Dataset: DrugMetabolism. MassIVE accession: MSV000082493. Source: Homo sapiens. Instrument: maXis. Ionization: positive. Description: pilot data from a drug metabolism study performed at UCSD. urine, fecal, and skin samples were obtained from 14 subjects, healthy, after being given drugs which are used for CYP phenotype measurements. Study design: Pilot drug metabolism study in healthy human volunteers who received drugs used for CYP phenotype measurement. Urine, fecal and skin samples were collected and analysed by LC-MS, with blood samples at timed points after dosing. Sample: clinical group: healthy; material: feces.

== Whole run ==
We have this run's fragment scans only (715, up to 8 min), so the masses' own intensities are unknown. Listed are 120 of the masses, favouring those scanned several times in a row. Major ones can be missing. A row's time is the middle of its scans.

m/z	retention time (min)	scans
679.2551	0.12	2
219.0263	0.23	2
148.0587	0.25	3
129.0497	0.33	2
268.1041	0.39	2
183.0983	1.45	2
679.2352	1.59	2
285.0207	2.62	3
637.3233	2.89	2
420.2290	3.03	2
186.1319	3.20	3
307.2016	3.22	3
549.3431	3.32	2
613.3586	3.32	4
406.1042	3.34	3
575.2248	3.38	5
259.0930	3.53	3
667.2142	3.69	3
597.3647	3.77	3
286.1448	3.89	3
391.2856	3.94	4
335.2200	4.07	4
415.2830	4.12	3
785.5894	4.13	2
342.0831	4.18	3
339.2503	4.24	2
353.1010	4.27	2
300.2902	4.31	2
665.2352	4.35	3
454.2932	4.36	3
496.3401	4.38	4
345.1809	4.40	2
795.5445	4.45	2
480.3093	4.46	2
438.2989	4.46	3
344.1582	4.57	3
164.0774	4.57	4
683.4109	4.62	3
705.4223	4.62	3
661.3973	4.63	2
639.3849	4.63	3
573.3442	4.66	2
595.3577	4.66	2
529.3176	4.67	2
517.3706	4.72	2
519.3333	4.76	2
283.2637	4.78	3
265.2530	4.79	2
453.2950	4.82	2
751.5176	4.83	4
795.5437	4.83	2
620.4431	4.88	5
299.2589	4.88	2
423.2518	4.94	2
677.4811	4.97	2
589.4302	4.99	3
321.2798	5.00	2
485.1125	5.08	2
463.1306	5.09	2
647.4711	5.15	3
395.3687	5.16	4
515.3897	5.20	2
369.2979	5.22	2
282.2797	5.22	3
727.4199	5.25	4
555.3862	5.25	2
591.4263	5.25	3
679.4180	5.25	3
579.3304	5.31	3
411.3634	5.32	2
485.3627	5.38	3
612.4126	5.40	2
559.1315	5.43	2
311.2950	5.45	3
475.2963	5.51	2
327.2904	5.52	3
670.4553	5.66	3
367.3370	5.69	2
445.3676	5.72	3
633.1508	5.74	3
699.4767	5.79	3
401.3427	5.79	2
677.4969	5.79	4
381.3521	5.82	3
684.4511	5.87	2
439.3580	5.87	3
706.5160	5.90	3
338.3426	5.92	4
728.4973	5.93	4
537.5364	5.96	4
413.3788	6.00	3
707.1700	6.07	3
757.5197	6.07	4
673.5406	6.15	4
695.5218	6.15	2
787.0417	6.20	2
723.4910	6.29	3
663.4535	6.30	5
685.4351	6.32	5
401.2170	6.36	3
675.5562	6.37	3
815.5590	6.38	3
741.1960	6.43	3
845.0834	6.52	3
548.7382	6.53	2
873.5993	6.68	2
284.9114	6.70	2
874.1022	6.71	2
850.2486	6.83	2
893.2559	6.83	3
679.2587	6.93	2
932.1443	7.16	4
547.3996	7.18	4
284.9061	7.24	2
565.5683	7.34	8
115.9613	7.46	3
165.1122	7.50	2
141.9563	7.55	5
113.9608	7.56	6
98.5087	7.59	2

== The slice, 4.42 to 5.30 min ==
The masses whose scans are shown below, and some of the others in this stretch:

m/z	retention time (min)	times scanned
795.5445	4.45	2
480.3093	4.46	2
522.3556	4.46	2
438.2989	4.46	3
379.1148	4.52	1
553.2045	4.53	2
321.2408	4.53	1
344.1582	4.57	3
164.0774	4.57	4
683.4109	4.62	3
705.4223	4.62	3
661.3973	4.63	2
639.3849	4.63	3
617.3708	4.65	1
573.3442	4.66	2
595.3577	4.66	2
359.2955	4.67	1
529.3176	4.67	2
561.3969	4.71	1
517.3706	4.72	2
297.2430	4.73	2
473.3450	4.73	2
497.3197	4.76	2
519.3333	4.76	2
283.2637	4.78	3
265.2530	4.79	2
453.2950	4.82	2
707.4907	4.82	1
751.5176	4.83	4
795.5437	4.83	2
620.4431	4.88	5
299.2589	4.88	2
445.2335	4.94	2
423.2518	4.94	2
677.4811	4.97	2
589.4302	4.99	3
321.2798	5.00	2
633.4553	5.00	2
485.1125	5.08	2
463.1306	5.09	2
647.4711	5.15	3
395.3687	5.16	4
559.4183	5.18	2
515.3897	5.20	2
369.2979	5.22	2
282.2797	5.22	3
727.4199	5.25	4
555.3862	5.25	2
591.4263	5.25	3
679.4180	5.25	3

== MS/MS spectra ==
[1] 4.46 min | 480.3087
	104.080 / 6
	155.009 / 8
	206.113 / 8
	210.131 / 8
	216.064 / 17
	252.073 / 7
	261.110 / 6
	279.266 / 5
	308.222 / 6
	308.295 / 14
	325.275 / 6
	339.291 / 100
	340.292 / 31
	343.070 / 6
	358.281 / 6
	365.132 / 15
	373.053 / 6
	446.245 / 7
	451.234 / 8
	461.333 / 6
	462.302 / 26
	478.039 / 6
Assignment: LPE 18:1, C23H46NO7P, [M+H]+; lysophosphatidylethanolamine by its class-specific fragments.
Annotated peaks:
  155.009: C3H8O5P+
  279.266: C19H35O+
  308.295: C20H38NO+
  325.275: C20H37O3+
  339.291: C21H39O3+

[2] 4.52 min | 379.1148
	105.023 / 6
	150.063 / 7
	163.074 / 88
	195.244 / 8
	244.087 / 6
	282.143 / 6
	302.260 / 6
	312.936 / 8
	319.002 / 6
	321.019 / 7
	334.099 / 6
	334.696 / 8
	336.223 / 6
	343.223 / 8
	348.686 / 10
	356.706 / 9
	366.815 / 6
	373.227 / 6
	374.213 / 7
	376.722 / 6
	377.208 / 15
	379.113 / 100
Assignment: Best ion formula, uncertain: C20H20NaO6+.
Annotated peaks:
  163.074: C10H11O2+
  379.113: C20H20NaO6+ (precursor)

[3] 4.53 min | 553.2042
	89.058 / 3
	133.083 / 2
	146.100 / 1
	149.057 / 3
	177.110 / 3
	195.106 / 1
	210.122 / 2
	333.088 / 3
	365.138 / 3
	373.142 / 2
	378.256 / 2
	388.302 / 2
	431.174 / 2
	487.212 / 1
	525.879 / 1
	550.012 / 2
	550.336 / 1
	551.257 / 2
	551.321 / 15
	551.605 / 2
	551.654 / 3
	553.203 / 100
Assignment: Losses from the precursor: C6H12O6 to 373.142. Small ions: 89.058 C4H9O2+. Commonly read as 89.058 (polyethylene glycol unit), though other structures fit.

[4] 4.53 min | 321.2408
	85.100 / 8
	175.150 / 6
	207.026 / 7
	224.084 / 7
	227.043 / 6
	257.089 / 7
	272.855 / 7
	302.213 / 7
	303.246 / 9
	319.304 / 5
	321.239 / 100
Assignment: Best ion formula, uncertain: C20H33O3+. This scan alone may not settle the call.

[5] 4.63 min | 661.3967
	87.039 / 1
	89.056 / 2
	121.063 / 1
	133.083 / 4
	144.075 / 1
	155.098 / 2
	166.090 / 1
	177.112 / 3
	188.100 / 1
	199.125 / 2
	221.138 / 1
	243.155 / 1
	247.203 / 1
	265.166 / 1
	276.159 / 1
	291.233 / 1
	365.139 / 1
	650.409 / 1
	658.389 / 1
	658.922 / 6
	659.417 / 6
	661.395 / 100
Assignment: Best ion formula, uncertain: C30H61O15+.

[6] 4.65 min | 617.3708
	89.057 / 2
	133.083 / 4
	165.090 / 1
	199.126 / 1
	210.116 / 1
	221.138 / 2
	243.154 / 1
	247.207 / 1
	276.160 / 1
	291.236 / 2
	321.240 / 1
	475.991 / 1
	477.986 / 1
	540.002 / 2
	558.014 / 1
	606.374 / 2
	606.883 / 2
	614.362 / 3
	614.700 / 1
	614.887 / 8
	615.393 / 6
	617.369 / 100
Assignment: Best ion formula, uncertain: C28H57O14+. This scan alone may not settle the call.

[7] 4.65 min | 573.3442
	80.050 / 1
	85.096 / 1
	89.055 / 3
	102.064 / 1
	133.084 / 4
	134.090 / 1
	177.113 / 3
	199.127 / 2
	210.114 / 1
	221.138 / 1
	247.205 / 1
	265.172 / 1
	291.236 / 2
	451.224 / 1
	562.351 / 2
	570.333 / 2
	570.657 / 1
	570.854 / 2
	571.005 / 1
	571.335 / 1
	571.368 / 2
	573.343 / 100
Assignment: Small ions: 102.064 C3H8N3O+, 80.050 C5H6N+.

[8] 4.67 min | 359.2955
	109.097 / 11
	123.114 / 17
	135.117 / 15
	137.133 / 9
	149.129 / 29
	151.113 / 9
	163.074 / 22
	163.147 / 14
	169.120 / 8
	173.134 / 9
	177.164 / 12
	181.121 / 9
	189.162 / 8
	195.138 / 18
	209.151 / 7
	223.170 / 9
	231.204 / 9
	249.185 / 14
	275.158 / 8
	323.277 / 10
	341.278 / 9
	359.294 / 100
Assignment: Best ion formula, uncertain: C24H39O2+.

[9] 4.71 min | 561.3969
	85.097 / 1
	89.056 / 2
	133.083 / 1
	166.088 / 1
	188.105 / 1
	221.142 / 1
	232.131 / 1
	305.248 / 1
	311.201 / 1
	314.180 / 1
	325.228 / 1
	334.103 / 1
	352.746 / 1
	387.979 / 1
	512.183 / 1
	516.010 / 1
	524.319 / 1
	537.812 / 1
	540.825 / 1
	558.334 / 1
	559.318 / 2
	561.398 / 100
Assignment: Best ion formula, uncertain: C28H58NaO9+.

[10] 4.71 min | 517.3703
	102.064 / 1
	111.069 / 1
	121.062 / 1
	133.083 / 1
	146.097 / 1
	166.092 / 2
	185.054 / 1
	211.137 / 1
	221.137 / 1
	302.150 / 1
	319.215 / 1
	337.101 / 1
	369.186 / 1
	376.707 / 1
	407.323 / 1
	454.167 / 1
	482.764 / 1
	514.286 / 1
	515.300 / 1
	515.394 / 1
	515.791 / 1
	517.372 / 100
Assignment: Best ion formula, uncertain: C26H54NaO8+. This scan alone may not settle the call.

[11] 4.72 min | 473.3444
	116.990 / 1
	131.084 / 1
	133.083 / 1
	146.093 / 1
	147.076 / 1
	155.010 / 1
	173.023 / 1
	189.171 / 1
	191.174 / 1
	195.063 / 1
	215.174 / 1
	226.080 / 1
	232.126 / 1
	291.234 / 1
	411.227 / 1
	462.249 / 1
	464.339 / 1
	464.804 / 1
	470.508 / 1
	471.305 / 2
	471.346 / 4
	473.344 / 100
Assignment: Best ion formula, uncertain: C26H49O7+. This scan alone may not settle the call.

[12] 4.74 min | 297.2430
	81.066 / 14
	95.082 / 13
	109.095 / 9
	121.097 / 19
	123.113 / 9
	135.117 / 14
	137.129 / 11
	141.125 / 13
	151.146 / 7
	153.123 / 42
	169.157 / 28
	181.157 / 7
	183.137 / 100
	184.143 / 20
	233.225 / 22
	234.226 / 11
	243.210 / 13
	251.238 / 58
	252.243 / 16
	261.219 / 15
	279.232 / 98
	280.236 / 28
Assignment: Composition C18H33O3+; not identified further.
Annotated peaks:
  135.117: C10H15+
  151.146: C11H19+
  169.157: C11H21O+
  181.157: C12H21O+
  183.137: C11H19O2+
  233.225: C17H29+ (loss of CH2O2 + H2O)
  243.210: C18H27+ (loss of 3 H2O)
  251.238: C17H31O+ (loss of CH2O2)
  261.219: C18H29O+ (loss of 2 H2O)
  279.232: C18H31O2+ (loss of H2O)

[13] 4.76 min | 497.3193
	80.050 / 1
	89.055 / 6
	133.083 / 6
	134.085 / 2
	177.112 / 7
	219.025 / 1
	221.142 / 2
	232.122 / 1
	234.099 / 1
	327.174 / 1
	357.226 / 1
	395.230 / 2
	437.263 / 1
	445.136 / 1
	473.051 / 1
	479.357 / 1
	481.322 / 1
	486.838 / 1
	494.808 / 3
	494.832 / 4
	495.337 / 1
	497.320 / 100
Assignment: Small ions: 80.050 C5H6N+.

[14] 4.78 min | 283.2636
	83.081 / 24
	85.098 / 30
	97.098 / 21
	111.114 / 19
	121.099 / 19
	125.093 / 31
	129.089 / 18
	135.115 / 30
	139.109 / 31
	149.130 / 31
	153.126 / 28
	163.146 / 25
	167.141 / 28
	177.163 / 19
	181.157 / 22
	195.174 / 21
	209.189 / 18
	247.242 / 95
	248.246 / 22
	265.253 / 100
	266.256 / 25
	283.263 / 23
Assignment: Likely formula C18H34O2 ([M+H]+, ion C18H35O2+). Likely class: Fatty Acyls.
Annotated peaks:
  129.089: C7H13O2+
  135.115: C10H15+
  149.130: C11H17+
  153.126: C10H17O+
  167.141: C11H19O+
  181.157: C12H21O+
  195.174: C13H23O+ (loss of C5H12O)
  209.189: C14H25O+ (loss of C4H10O)
  247.242: C18H31+ (loss of 2 H2O)
  265.253: C18H33O+ (loss of H2O)
  283.263: C18H35O2+ (precursor)

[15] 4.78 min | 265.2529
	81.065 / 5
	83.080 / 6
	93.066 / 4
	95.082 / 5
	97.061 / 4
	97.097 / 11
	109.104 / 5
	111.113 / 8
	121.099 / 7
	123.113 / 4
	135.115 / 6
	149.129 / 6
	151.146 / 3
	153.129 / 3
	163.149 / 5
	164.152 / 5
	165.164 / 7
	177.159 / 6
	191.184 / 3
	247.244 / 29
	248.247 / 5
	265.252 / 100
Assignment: Elutes with scan 14, and the two masses fit one molecule, C18H34O2, as [M+H]+ there and [M+H-H2O]+ here. That would make the ion C18H33O+.

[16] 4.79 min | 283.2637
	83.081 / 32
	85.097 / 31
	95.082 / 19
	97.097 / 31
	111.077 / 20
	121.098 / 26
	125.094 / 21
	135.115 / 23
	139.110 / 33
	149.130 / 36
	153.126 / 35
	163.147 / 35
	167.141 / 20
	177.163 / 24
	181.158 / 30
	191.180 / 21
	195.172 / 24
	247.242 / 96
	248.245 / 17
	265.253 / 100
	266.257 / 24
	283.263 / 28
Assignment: Composition C18H35O2+; not identified further.
Annotated peaks:
  125.094: C8H13O+
  135.115: C10H15+
  139.110: C9H15O+
  149.130: C11H17+
  153.126: C10H17O+
  167.141: C11H19O+
  181.158: C12H21O+
  195.172: C13H23O+ (loss of C5H12O)
  247.242: C18H31+ (loss of 2 H2O)
  265.253: C18H33O+ (loss of H2O)
  283.263: C18H35O2+ (precursor)

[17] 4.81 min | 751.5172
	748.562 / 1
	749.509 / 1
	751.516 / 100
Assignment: Composition C37H76NaO13+; not identified further. Another ion of the same compound would help confirm this.

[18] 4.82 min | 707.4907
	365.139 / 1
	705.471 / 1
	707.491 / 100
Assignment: Best ion formula, uncertain: C35H72NaO12+. Another ion of the same compound would help confirm this.

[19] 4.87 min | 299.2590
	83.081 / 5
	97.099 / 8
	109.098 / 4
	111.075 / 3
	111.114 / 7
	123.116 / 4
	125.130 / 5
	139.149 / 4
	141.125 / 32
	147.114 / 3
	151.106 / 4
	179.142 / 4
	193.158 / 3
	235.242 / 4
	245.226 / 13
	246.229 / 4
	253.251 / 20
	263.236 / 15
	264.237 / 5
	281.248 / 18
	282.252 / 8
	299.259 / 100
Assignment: Composition C18H35O3+; not identified further.
Annotated peaks:
  97.099: C7H13+
  123.116: C9H15+
  139.149: C10H19+
  141.125: C9H17O+
  147.114: C11H15+
  235.242: C17H31+ (loss of CH2O2 + H2O)
  245.226: C18H29+ (loss of 3 H2O)
  253.251: C17H33O+ (loss of CH2O2)
  263.236: C18H31O+ (loss of 2 H2O)
  281.248: C18H33O2+ (loss of H2O)
  299.259: C18H35O3+ (precursor)

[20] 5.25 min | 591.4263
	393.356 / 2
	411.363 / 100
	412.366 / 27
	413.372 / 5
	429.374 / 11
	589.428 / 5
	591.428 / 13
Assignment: Likely formula C35H58O7 ([M+H]+, ion C35H59O7+).
Annotated peaks:
  411.363: C29H47O+
  429.374: C29H49O2+
  591.428: C35H59O7+ (precursor)
Ranked candidates for C35H58O7 [M+H]+:
  CCC(CCC(C)C1CCC2C3C(=O)C=C4CC(OC5OC(CO)C(O)C(O)C5O)CCC4(C)C3CCC12C)C(C)C: 0.47
  not listed: 0.53

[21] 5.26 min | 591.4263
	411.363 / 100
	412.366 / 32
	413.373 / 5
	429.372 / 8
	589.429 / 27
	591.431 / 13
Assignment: Likely formula C35H58O7 ([M+H]+, ion C35H59O7+).
Annotated peaks:
  411.363: C29H47O+
  413.373: C29H49O+
  429.372: C29H49O2+
Ranked candidates for C35H58O7 [M+H]+:
  CCC(CCC(C)C1CCC2C3C(=O)C=C4CC(OC5OC(CO)C(O)C(O)C5O)CCC4(C)C3CCC12C)C(C)C: 0.47
  not listed: 0.53

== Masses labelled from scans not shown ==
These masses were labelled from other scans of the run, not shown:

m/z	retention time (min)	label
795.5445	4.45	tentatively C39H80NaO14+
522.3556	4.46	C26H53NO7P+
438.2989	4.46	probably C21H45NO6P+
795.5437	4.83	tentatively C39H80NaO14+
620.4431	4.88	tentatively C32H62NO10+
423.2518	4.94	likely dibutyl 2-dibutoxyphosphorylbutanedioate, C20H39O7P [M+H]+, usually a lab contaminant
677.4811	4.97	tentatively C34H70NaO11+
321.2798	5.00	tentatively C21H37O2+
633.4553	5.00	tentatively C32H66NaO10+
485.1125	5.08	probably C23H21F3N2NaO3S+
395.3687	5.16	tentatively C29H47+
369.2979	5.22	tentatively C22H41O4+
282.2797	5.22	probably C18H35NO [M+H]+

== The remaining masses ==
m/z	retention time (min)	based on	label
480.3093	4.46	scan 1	LPE 18:1, C23H46NO7P [M+H]+
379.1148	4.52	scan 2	tentatively C20H20NaO6+
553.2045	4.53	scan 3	unlabelled
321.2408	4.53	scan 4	tentatively C20H33O3+
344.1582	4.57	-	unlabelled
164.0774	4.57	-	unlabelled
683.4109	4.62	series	probably a PEG-type polymer or detergent, in a series with steps of C2H4O
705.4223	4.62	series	probably a PEG-type polymer or detergent, in a series with steps of C2H4O
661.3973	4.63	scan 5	tentatively C30H61O15+, in a PEG-type series, so probably a contaminant
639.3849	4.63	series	probably a PEG-type polymer or detergent, in a series with steps of C2H4O
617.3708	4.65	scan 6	tentatively C28H57O14+, in a PEG-type series, so probably a contaminant
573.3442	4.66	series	probably a PEG-type polymer or detergent, in a series with steps of C2H4O
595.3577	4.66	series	probably a PEG-type polymer or detergent, in a series with steps of C2H4O
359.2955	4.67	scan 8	tentatively C24H39O2+
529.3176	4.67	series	probably a PEG-type polymer or detergent, in a series with steps of C2H4O
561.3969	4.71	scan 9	tentatively C28H58NaO9+
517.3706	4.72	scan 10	tentatively C26H54NaO8+
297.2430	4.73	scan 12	C18H33O3+
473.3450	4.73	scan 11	tentatively C26H49O7+
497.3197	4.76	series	probably a PEG-type polymer or detergent, in a series with steps of C2H4O
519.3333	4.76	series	probably a PEG-type polymer or detergent, in a series with steps of C2H4O
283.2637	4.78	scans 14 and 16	probably C18H34O2 [M+H]+
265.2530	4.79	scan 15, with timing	probably [M+H-H2O]+ of the molecule that gives 283.2637 (C18H34O2)
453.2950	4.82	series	probably a PEG-type polymer or detergent, in a series with steps of C2H4O
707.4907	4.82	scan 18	tentatively C35H72NaO12+
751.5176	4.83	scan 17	probably C37H76NaO13+
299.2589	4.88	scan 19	C18H35O3+
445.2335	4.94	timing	probably [M+Na]+ of the molecule that gives 423.2518 (likely dibutyl 2-dibutoxyphosphorylbutanedioate), usually a lab contaminant
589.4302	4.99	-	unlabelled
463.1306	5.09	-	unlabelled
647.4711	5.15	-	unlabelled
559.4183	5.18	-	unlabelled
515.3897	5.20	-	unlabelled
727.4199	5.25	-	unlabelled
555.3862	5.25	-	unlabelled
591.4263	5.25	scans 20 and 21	probably C35H58O7 [M+H]+
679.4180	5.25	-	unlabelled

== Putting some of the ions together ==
- At 4.78 min, 2 masses probably come from one molecule, C18H34O2: 283.2637 [M+H]+ and 265.2530 [M+H-H2O]+.
- At 4.94 min, 2 masses probably come from one molecule, likely dibutyl 2-dibutoxyphosphorylbutanedioate (C20H39O7P), usually a lab contaminant: 423.2518 [M+H]+ and 445.2335 [M+Na]+.